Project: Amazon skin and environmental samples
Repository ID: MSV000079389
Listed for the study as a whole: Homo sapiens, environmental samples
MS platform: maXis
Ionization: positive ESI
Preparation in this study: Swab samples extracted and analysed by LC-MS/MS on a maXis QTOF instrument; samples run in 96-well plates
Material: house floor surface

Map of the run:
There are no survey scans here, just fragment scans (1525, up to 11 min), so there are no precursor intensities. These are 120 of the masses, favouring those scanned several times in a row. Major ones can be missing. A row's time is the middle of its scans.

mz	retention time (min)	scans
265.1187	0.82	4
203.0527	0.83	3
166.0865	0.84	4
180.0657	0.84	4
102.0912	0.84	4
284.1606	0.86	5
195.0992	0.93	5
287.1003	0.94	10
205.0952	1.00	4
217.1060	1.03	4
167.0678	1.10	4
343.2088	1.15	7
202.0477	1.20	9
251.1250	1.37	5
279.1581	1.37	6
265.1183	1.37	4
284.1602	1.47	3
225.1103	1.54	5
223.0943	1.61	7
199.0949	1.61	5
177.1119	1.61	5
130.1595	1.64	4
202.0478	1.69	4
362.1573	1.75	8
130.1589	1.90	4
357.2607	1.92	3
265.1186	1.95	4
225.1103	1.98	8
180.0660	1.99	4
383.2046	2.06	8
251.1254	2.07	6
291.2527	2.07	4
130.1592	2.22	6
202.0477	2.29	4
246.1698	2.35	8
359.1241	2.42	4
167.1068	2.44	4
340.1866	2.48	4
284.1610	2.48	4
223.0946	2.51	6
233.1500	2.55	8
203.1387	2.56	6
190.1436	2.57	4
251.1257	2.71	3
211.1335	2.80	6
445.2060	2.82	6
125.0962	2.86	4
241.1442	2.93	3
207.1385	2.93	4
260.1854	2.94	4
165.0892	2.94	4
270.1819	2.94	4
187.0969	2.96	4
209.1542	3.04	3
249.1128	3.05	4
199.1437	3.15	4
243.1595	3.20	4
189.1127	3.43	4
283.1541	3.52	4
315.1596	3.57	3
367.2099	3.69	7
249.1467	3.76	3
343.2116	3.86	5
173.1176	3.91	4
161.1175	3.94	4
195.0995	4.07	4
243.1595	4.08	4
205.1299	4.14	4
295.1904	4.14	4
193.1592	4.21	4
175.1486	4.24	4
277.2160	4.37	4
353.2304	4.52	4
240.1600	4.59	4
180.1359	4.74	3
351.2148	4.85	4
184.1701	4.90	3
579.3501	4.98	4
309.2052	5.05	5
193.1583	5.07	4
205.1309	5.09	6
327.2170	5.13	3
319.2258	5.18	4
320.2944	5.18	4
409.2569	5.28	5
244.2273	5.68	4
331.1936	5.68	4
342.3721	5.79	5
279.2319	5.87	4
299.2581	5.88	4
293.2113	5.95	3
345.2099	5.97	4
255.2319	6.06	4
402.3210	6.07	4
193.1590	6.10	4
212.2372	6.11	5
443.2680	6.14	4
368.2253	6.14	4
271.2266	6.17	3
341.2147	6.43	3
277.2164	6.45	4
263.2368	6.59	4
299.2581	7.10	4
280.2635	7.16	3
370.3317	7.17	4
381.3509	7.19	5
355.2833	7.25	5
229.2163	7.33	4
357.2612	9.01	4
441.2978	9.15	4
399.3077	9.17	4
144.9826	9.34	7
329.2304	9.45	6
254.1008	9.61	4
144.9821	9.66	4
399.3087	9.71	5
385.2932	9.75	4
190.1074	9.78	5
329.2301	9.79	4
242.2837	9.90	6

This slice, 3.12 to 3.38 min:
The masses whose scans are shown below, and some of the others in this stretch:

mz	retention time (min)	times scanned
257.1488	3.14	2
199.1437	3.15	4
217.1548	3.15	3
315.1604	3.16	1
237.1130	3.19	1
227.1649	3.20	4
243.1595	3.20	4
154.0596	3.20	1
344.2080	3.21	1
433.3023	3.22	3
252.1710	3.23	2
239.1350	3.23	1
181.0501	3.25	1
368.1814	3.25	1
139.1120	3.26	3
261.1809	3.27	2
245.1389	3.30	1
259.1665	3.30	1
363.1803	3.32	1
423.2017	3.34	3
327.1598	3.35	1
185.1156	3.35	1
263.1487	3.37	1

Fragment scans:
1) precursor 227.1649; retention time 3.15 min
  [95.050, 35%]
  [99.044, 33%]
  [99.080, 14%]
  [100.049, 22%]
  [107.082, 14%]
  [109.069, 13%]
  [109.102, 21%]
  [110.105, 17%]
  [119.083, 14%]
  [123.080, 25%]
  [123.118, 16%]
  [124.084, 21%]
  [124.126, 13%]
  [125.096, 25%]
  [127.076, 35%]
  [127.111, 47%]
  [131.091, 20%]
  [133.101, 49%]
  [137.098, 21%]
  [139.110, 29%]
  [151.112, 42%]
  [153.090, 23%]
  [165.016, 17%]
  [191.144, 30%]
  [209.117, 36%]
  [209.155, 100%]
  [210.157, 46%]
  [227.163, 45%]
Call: Ion formula C13H23O3+; adduct and structure open.
Fragment ions: 95.050 C6H7O+ loss of C7H16O2 | 99.044 C5H7O2+ loss of C8H16O | 99.080 C6H11O+ loss of C7H12O2 | 109.102 C8H13+ loss of C5H10O3 | 123.080 C8H11O+ loss of C5H12O2 | 123.118 C9H15+ loss of C4H8O3 | 125.096 C8H13O+ loss of C5H10O2 | 127.076 C7H11O2+ loss of C6H12O | 127.111 C8H15O+ loss of C5H8O2 | 133.101 C10H13+ | 151.112 C10H15O+ loss of C3H8O2 | 191.144 C13H19O+ loss of 2 H2O | 209.155 C13H21O2+ loss of H2O | 227.163 C13H23O3+ precursor

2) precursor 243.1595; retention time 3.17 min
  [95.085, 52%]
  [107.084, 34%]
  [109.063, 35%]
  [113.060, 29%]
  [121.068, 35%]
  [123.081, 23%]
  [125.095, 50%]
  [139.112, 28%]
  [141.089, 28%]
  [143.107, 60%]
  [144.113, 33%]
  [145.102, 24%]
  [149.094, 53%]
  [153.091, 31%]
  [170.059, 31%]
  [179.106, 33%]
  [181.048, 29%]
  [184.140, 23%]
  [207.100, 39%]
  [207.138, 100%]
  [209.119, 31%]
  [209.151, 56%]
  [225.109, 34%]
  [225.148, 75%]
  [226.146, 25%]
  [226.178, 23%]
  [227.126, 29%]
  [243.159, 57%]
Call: Ion formula probably C13H23O4+. A better scan would help confirm this.

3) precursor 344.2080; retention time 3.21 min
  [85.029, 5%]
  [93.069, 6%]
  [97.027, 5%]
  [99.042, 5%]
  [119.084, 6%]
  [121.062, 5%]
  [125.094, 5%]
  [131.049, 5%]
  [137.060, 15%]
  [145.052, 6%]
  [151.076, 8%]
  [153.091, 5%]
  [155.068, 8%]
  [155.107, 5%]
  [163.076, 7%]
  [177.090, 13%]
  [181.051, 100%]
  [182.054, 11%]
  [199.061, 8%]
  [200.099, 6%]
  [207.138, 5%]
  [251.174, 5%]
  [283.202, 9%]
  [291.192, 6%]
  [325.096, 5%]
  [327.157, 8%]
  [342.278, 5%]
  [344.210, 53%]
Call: Small ions: 93.069 C7H9+, 85.029 C4H5O2+. Formula: undetermined. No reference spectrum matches.

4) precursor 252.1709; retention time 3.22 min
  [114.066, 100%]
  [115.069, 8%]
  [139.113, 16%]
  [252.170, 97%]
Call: Small ions: 139.113 C9H15O+. Ranked ion formulas (unconfirmed): C13H22N3O2+, score 0.19. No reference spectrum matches.

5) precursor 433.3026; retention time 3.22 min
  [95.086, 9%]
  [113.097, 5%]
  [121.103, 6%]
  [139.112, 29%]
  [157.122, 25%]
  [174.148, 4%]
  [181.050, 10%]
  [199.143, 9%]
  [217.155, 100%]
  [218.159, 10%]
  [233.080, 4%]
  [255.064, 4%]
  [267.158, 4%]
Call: Ion formula probably C20H41N4O6+.
Fragment ions: 95.086 C7H11+ | 113.097 C7H13O+ | 139.112 C9H15O+ | 157.122 C9H17O2+ | 174.148 C9H20NO2+ | 199.143 C10H19N2O2+ | 217.155 C10H21N2O3+

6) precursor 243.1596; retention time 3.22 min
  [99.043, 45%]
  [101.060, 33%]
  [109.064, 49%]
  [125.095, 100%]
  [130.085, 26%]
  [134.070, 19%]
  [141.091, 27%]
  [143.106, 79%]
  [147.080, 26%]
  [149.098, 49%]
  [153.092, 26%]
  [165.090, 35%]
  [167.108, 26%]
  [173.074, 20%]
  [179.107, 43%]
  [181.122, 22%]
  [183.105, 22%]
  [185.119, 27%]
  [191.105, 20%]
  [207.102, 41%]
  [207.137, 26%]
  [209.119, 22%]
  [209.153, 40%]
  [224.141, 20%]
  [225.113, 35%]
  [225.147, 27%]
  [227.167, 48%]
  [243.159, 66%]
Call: Ion formula probably C13H23O4+.
Fragment ions: 99.043 C5H7O2+ loss of C8H16O2 | 101.060 C5H9O2+ loss of C8H14O2 | 109.064 C7H9O+ loss of C6H14O3 | 125.095 C8H13O+ loss of C5H10O3 | 141.091 C8H13O2+ loss of C5H10O2 | 143.106 C8H15O2+ loss of C5H8O2 | 147.080 C10H11O+ | 165.090 C10H13O2+ | 179.107 C11H15O2+ | 181.122 C11H17O2+ loss of C2H6O2 | 207.137 C13H19O2+ loss of 2 H2O | 224.141 C13H20O3+• | 225.147 C13H21O3+ loss of H2O | 243.159 C13H23O4+ precursor

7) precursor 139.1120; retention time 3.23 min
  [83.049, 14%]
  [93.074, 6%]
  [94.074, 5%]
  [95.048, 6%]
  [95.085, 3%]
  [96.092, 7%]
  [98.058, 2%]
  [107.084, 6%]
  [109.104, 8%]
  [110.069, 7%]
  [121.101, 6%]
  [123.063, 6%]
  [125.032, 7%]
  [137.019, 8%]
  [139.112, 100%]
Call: Ion C9H15O+, likely [M+H]+ of C9H14O; structure open.

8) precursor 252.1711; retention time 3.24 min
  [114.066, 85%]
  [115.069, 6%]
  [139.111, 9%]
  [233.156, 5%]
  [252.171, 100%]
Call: Ranked ion formulas (unconfirmed): C13H22N3O2+, score 0.20. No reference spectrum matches.

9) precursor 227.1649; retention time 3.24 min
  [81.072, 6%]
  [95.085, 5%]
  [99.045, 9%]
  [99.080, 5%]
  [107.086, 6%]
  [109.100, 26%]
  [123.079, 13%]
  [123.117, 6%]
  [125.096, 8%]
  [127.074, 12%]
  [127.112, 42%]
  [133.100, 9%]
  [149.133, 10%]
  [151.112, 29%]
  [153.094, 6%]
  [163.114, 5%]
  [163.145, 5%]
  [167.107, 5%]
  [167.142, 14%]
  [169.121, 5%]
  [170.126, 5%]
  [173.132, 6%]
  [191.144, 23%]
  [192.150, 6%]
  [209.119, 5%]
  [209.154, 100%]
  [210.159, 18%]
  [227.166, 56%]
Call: Ion formula C13H23O3+; adduct and structure open.
Fragment ions: 95.085 C7H11+ loss of C6H12O3 | 99.080 C6H11O+ loss of C7H12O2 | 107.086 C8H11+ loss of C5H12O3 | 123.079 C8H11O+ loss of C5H12O2 | 123.117 C9H15+ loss of C4H8O3 | 125.096 C8H13O+ loss of C5H10O2 | 127.112 C8H15O+ loss of C5H8O2 | 133.100 C10H13+ | 149.133 C11H17+ loss of C2H6O3 | 151.112 C10H15O+ loss of C3H8O2 | 167.107 C10H15O2+ loss of C3H8O | 173.132 C13H17+ loss of 3 H2O | 191.144 C13H19O+ loss of 2 H2O | 209.154 C13H21O2+ loss of H2O | 227.166 C13H23O3+ precursor

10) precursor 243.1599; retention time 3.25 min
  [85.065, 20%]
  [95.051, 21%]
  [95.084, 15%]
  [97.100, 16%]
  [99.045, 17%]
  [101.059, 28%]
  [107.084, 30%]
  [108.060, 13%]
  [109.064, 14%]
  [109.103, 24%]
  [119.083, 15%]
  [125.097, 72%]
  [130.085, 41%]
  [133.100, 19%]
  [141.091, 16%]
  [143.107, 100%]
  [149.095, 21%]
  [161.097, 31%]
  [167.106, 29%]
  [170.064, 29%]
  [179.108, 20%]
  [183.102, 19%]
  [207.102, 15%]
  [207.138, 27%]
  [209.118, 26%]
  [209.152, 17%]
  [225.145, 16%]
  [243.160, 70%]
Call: Ion formula probably C13H23O4+.

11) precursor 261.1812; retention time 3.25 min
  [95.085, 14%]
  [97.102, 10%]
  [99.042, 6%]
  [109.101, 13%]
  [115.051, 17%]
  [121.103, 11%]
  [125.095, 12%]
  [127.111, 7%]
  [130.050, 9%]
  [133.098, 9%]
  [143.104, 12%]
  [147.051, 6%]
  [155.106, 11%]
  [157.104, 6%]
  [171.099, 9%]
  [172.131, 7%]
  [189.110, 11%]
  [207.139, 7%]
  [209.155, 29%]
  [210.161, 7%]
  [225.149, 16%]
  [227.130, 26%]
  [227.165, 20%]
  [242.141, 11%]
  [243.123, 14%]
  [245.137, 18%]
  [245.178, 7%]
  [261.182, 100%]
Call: Small ions: 130.050 C5H8NO3+, 109.101 C8H13+, 97.102 C7H13+, 95.085 C7H11+. Formula: undetermined. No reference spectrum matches.

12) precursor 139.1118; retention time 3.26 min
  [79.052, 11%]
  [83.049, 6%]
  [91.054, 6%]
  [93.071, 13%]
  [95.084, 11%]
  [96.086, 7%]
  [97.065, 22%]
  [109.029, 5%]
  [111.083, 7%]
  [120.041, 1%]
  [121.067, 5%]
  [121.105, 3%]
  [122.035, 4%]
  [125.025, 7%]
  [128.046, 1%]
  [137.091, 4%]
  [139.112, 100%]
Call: Ion formula C9H15O+; adduct and structure open. A better scan would help confirm this.

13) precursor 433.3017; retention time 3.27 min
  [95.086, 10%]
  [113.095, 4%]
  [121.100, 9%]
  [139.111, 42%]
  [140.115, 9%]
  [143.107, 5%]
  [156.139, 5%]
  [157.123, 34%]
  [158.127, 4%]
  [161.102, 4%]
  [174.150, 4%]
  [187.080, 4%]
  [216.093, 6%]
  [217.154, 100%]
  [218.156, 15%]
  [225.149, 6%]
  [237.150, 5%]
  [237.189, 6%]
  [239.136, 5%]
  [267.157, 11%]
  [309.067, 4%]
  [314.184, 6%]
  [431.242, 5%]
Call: Possibly a dimer of the ion at 217.154. Small ions: 157.123 C9H17O2+, 156.139 C9H18NO+, 95.086 C7H11+. Formula: undetermined. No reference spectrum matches.

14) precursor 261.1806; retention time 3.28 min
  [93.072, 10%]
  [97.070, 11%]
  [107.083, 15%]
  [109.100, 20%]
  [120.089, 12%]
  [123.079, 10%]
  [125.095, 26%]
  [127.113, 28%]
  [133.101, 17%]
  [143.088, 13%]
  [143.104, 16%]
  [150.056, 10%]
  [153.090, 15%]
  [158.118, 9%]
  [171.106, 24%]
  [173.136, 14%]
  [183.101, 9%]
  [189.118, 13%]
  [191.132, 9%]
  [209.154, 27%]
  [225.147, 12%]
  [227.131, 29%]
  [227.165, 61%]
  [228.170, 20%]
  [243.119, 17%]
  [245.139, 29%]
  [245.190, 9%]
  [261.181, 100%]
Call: Small ions: 127.113 C8H15O+. Formula: undetermined. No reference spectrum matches.

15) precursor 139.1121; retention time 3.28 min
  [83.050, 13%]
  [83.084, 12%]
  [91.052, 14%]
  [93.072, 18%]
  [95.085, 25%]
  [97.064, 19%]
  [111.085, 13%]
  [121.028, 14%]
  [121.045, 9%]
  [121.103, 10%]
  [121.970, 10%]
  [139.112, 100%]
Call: Ion C9H15O+, likely [M+H]+ of C9H14O; structure open.

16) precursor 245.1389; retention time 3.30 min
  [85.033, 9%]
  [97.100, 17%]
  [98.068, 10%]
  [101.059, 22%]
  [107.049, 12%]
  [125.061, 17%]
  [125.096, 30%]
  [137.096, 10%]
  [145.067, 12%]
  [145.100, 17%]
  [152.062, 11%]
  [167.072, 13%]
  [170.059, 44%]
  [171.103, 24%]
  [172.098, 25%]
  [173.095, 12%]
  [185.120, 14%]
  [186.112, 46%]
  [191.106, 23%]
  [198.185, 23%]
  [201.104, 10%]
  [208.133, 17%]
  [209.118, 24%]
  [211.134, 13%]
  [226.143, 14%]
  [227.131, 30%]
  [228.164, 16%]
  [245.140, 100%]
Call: Precursor loses 2 H2O to 209.118, 3 H2O to 191.106. Small ions: 125.061 C7H9O2+, 97.100 C7H13+. Formula: undetermined. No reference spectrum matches.

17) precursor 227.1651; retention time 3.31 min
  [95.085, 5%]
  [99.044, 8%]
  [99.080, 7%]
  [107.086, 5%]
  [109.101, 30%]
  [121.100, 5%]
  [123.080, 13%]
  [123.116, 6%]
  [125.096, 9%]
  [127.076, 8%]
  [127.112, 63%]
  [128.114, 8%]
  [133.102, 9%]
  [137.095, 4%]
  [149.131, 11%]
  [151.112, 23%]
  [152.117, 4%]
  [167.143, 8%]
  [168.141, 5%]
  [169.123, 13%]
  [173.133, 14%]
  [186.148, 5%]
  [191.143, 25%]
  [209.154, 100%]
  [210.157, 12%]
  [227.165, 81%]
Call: Ion formula C13H23O3+; adduct and structure open.
Fragment ions: 95.085 C7H11+ loss of C6H12O3 | 99.044 C5H7O2+ loss of C8H16O | 99.080 C6H11O+ loss of C7H12O2 | 107.086 C8H11+ loss of C5H12O3 | 109.101 C8H13+ loss of C5H10O3 | 121.100 C9H13+ loss of C4H10O3 | 123.080 C8H11O+ loss of C5H12O2 | 123.116 C9H15+ loss of C4H8O3 | 125.096 C8H13O+ loss of C5H10O2 | 127.076 C7H11O2+ loss of C6H12O | 127.112 C8H15O+ loss of C5H8O2 | 133.102 C10H13+ | 137.095 C9H13O+ loss of C4H10O2 | 151.112 C10H15O+ loss of C3H8O2 | 167.143 C11H19O+ loss of C2H4O2 | 169.123 C10H17O2+ loss of C3H6O | 173.133 C13H17+ loss of 3 H2O | 191.143 C13H19O+ loss of 2 H2O | 209.154 C13H21O2+ loss of H2O | 227.165 C13H23O3+ precursor

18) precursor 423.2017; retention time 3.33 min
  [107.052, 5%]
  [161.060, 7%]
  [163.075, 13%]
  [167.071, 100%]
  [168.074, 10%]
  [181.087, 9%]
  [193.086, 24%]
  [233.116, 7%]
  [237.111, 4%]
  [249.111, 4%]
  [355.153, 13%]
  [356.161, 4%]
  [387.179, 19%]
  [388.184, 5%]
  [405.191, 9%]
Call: Tentatively 5,5'-Dimethoxysecoisolariciresinol, COc1cc(CC(CO)C(CO)Cc2cc(OC)c(O)c(OC)c2)cc(OC)c1O (C22H30O8, [M+H]+). Class: Dibenzylbutane lignans.
Ranked candidates for C22H30O8 [M+H]+: 5,5'-Dimethoxysecoisolariciresinol, COc1cc(CC(CO)C(CO)Cc2cc(OC)c(O)c(OC)c2)cc(OC)c1O 57% | not listed 43%
Fragment ions: 161.060 C10H9O2+ | 163.075 C10H11O2+ | 167.071 C9H11O3+ | 181.087 C10H13O3+ | 193.086 C11H13O3+ | 233.116 C14H17O3+ loss of C8H14O5 | 237.111 C13H17O4+ loss of C9H14O4 | 249.111 C14H17O4+ loss of C8H14O4 | 355.153 C21H23O5+ | 387.179 C22H27O6+ loss of 2 H2O | 405.191 C22H29O7+ loss of H2O

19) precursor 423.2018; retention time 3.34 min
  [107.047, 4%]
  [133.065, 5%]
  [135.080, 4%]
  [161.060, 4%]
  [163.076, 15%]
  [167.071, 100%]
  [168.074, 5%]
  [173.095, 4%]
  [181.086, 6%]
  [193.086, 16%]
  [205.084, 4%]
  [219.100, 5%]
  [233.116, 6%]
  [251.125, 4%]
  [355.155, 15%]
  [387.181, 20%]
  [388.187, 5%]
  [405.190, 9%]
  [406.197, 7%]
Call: Tentatively 5,5'-Dimethoxysecoisolariciresinol, COc1cc(CC(CO)C(CO)Cc2cc(OC)c(O)c(OC)c2)cc(OC)c1O (C22H30O8, [M+H]+). Class: Dibenzylbutane lignans.
Ranked candidates for C22H30O8 [M+H]+: 5,5'-Dimethoxysecoisolariciresinol, COc1cc(CC(CO)C(CO)Cc2cc(OC)c(O)c(OC)c2)cc(OC)c1O 57% | not listed 43%
Fragment ions: 133.065 C9H9O+ | 135.080 C9H11O+ | 161.060 C10H9O2+ | 163.076 C10H11O2+ | 167.071 C9H11O3+ | 173.095 C12H13O+ | 181.086 C10H13O3+ | 193.086 C11H13O3+ | 219.100 C13H15O3+ | 233.116 C14H17O3+ loss of C8H14O5 | 355.155 C21H23O5+ | 387.181 C22H27O6+ loss of 2 H2O | 405.190 C22H29O7+ loss of H2O

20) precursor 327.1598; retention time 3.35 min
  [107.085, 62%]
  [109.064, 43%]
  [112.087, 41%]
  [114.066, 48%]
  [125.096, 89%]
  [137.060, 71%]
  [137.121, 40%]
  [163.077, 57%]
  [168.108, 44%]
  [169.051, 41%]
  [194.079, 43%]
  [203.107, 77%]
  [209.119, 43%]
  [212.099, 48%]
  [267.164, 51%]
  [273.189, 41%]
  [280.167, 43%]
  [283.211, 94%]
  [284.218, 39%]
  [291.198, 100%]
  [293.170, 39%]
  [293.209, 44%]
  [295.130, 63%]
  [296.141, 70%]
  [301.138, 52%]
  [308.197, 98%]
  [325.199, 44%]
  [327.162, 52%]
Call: Ion C20H23O4+, likely [M+H]+ of C20H22O4; structure open. Much of the strong signal is not assigned to this ion.

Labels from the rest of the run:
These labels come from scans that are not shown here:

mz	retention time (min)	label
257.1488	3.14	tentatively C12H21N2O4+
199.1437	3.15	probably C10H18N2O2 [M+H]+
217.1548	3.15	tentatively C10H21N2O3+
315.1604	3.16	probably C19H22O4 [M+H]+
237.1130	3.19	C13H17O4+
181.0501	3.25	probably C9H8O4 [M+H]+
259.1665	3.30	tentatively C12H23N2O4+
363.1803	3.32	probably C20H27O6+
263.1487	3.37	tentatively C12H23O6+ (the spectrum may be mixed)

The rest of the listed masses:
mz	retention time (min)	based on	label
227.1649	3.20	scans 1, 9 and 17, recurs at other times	C13H23O3+ (perhaps background, or a peak's tail)
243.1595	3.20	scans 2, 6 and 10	tentatively C13H23O4+
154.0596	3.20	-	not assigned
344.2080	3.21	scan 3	not assigned
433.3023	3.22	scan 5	tentatively C20H41N4O6+
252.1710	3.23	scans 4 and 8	not assigned
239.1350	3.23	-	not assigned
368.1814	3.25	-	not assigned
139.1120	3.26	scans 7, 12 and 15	probably C9H14O [M+H]+
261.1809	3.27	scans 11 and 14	not assigned
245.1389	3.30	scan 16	not assigned
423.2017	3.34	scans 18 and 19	tentatively 5,5'-Dimethoxysecoisolariciresinol, C22H30O8 [M+H]+
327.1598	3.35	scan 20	probably C20H22O4 [M+H]+ (the spectrum may be mixed)
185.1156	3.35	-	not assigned